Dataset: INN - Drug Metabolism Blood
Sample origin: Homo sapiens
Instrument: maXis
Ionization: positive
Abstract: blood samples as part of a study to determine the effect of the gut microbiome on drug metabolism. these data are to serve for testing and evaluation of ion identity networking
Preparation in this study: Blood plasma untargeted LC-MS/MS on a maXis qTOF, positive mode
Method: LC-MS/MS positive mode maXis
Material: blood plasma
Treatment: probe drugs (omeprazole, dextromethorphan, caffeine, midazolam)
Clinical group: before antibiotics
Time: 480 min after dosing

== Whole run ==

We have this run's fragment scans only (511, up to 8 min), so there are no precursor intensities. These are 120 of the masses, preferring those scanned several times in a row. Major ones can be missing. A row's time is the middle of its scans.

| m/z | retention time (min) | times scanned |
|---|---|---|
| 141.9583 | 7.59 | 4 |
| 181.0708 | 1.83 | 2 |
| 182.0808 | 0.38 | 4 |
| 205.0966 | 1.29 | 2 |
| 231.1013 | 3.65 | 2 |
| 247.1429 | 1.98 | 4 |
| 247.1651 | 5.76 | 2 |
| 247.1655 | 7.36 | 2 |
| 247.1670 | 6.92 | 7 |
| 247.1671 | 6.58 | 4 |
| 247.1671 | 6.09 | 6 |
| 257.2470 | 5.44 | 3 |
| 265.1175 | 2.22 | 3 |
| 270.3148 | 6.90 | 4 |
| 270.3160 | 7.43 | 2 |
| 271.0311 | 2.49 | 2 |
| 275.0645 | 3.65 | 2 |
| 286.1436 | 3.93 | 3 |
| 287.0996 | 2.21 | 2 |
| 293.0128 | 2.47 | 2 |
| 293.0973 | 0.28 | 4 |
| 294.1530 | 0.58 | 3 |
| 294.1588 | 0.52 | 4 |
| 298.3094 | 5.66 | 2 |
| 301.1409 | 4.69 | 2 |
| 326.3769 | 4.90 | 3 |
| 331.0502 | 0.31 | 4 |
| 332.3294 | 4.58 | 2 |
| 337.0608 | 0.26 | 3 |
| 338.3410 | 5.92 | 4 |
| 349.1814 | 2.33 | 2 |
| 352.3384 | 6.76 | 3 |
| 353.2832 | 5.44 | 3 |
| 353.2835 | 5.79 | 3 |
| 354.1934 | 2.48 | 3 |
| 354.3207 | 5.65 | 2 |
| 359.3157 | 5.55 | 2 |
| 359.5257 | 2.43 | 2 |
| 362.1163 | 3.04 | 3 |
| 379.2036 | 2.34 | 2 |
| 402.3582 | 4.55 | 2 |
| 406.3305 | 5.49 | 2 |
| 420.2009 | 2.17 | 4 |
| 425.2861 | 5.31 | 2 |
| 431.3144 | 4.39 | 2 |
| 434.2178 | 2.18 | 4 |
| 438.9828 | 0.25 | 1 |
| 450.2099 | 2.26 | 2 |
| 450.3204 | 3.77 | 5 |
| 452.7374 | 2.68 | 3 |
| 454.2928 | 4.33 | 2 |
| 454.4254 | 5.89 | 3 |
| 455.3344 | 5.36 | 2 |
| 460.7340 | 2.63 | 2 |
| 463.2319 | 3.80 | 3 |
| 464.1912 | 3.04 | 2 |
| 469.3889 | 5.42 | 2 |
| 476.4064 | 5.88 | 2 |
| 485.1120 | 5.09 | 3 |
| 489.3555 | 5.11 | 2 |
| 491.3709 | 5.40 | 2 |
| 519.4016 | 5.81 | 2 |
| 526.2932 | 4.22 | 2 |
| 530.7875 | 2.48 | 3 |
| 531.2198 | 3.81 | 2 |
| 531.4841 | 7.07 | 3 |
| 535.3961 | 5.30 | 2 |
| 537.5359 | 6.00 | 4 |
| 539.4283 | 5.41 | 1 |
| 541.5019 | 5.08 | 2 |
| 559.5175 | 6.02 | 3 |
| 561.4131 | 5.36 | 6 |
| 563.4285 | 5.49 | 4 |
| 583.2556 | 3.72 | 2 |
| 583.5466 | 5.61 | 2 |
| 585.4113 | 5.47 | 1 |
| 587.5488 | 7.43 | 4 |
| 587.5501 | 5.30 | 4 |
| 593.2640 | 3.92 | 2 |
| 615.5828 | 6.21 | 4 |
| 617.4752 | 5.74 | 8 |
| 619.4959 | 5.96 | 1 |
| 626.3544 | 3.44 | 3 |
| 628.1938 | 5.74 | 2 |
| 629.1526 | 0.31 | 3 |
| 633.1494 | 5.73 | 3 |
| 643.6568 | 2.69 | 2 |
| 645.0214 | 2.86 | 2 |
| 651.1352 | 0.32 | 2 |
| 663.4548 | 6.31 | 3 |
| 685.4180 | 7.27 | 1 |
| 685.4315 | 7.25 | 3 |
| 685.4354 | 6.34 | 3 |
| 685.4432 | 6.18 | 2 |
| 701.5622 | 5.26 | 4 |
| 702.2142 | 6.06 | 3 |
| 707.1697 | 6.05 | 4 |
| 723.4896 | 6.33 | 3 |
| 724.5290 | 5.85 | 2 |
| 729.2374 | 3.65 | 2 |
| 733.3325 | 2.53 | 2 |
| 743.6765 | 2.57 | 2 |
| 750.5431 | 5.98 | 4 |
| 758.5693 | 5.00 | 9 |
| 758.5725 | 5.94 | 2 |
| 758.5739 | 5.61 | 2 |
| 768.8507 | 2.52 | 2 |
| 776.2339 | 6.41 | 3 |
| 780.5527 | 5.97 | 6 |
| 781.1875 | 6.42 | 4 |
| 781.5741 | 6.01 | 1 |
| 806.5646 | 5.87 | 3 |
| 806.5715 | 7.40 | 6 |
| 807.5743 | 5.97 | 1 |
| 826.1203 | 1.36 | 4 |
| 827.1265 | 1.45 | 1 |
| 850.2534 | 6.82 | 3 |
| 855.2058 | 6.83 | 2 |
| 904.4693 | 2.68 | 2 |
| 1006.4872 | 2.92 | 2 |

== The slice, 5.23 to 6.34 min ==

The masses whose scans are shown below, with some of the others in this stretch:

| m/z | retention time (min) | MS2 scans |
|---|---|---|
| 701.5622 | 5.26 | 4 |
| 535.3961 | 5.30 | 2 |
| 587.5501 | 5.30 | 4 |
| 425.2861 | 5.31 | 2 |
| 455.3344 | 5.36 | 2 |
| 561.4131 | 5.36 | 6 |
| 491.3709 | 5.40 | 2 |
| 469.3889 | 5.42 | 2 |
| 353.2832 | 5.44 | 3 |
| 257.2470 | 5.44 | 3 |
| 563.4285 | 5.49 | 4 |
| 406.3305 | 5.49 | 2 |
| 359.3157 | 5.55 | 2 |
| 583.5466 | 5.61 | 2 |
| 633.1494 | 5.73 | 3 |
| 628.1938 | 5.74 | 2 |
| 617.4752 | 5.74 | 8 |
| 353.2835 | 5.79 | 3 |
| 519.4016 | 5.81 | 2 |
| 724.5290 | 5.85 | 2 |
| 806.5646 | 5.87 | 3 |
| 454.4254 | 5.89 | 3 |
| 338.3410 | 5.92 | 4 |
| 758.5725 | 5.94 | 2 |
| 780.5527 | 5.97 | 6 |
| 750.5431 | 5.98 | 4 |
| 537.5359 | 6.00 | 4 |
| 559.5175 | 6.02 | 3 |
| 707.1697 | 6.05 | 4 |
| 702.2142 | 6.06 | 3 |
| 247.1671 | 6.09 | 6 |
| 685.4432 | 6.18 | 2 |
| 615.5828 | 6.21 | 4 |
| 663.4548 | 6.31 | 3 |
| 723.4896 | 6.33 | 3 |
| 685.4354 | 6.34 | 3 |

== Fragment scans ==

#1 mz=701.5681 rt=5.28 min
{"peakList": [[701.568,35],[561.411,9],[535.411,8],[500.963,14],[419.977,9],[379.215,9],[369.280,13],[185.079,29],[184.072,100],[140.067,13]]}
Tentatively the lipid SM 34:2;O2 (C39H77N2O6P, [M+H]+). A better scan would help confirm this. Estimated probability 0.68.
Fragment ions:
184.072 C5H15NO4P+
535.411 C29H60O6P+

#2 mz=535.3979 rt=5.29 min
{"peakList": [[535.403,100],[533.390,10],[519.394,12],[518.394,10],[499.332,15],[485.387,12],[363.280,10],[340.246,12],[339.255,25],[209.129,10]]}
Tentative composition C32H55O6+. A better scan would help confirm this.

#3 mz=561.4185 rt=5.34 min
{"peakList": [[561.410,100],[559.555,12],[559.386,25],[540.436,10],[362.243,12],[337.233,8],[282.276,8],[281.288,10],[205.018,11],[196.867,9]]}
Tentative composition C32H58NaO6+. A better scan would help confirm this.

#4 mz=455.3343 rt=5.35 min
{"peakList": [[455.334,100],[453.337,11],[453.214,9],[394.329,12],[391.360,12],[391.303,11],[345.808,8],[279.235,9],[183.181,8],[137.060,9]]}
Tentative composition C24H48NaO6+. This ion alone may not settle the call.

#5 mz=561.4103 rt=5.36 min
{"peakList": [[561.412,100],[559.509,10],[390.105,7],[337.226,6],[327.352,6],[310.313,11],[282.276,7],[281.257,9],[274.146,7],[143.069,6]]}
Tentative composition C32H58NaO6+. A better scan would help confirm this.

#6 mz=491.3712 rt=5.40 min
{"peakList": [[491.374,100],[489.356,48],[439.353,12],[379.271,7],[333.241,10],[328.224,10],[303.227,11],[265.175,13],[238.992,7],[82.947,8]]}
Tentative composition C30H51O5+. A better scan would help confirm this.

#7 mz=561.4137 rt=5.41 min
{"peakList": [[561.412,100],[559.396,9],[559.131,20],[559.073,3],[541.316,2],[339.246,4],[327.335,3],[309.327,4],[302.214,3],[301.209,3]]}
Tentative composition C32H58NaO6+. A better scan would help confirm this.

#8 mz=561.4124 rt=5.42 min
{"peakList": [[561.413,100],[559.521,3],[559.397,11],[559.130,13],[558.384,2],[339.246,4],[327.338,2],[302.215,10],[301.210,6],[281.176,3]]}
Tentative composition C32H58NaO6+. A better scan would help confirm this.

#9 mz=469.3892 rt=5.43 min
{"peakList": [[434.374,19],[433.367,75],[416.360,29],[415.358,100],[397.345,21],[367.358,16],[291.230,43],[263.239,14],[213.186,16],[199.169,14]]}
Tentative composition C28H53O5+. Estimated probability 0.74.
Fragment ions:
199.169 C12H23O2+
213.186 C13H25O2+
263.239 C18H31O+
367.358 C24H47O2+
397.345 C28H45O+
415.358 C28H47O2+ (3 H2O lost)
433.367 C28H49O3+ (2 H2O lost)

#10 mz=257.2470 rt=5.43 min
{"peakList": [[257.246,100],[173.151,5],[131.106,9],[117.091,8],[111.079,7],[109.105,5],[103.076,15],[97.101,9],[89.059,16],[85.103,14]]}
Ion C16H33O2+, likely [M+H]+ of C16H32O2; structure open.

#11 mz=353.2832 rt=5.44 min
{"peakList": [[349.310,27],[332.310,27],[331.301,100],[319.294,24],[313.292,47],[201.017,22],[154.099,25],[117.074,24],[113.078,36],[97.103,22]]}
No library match. No confident formula. Mass differences fit H2S to 319.294. Fragments with one fitting formula: 97.103 C7H13+.

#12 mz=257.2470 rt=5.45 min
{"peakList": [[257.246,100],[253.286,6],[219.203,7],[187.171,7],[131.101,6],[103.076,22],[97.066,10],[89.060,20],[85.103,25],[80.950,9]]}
Ion C16H33O2+, likely [M+H]+ of C16H32O2; structure open.

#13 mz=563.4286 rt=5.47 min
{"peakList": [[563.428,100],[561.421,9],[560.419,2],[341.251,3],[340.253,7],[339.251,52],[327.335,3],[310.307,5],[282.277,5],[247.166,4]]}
Ion C32H60NaO6+, likely [M+Na]+ of C32H60O6; structure open. A better scan would help confirm this. Estimated probability 0.72.
Fragment ions:
247.166 C14H24NaO2+
563.428 C32H60NaO6+ precursor

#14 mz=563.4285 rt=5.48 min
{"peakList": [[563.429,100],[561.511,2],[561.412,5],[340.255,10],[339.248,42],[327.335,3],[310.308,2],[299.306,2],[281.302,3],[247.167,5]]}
Ion C32H60NaO6+, likely [M+Na]+ of C32H60O6; structure open. A better scan would help confirm this. Estimated probability 0.72.
Fragment ions:
339.248 C18H36NaO4+
563.429 C32H60NaO6+ precursor

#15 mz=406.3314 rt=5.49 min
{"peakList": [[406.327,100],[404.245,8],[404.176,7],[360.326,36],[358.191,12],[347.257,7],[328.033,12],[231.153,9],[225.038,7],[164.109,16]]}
Tentative composition C25H44NO3+.

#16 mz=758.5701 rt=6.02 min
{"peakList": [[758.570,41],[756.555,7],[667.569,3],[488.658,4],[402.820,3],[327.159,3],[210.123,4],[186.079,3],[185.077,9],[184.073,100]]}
PC 34:2, C42H80NO8P, [M+H]+; phosphatidylcholine by its class-specific fragments.
Fragment ions:
184.073 C5H15NO4P+
758.570 C42H81NO8P+ precursor

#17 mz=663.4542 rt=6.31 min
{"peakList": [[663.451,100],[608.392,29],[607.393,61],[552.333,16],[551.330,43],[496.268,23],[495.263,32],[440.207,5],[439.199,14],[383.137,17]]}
[M+H]+ of C42H63O4P. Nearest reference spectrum Tris(2,4-di-tert-butylphenyl)phosphate, CC(C)(C)c1ccc(OP(=O)(Oc2ccc(C(C)(C)C)cc2C(C)(C)C)Oc2ccc(C(C)(C)C)cc2C(C)(C)C)c(C(C)(C)C)c1; the fit is partial, so an isomer is as likely.
Fragment ions:
383.137 C22H24O4P+
495.263 C30H40O4P+
551.330 C34H48O4P+
607.393 C38H56O4P+ (C4H8 lost)
663.451 C42H64O4P+ precursor

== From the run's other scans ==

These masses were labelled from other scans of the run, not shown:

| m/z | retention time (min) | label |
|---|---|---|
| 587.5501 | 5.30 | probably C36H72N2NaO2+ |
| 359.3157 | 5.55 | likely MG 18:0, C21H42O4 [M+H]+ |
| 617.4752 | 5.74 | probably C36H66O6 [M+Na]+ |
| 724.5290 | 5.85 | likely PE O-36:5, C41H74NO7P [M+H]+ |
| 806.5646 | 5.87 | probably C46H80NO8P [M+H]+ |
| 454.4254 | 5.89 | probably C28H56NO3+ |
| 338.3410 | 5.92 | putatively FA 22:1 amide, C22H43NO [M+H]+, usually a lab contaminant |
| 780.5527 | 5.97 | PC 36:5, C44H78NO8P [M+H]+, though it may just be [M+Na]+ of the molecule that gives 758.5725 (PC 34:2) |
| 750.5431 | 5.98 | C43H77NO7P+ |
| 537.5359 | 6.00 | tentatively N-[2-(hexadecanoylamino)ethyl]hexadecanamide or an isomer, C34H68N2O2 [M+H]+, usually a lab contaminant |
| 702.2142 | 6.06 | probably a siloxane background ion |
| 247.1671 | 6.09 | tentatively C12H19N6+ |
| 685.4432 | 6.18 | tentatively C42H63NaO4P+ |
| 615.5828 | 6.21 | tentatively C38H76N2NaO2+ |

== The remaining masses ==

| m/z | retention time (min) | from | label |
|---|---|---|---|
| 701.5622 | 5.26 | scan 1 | tentatively SM 34:2;O2, C39H77N2O6P [M+H]+ |
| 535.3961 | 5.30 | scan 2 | tentatively C32H55O6+ |
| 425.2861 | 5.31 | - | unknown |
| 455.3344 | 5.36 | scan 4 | tentatively C24H48NaO6+ |
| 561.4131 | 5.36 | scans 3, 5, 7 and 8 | tentatively C32H58NaO6+ |
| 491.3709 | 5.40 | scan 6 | tentatively C30H51O5+ |
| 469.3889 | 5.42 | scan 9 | tentatively C28H53O5+ |
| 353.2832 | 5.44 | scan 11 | unknown |
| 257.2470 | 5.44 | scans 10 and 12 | probably C16H32O2 [M+H]+ |
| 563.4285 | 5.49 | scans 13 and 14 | probably C32H60O6 [M+Na]+ |
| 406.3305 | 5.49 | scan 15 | tentatively C25H44NO3+ |
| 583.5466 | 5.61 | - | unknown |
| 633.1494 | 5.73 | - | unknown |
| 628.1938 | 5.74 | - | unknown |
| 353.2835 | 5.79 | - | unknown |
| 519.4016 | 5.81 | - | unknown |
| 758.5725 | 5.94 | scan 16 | PC 34:2, C42H80NO8P [M+H]+ |
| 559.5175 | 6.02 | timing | probably [M+Na]+ of the molecule that gives 537.5359 (tentatively N-[2-(hexadecanoylamino)ethyl]hexadecanamide or an isomer), usually a lab contaminant |
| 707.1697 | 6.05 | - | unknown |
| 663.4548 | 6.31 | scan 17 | tentatively Tris(2,4-di-tert-butylphenyl)phosphate or an isomer, C42H63O4P [M+H]+, usually a lab contaminant |
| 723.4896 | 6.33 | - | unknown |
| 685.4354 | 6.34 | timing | probably [M+Na]+ of the molecule that gives 663.4548 (tentatively Tris(2,4-di-tert-butylphenyl)phosphate or an isomer), usually a lab contaminant |

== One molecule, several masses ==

- At 6.00 min, 2 masses probably come from one molecule, tentatively N-[2-(hexadecanoylamino)ethyl]hexadecanamide or an isomer (C34H68N2O2), usually a lab contaminant: 537.5359 [M+H]+ and 559.5175 [M+Na]+.
- At 6.31 min, 2 masses probably come from one molecule, tentatively Tris(2,4-di-tert-butylphenyl)phosphate or an isomer (C42H63O4P), usually a lab contaminant: 663.4548 [M+H]+ and 685.4354 [M+Na]+.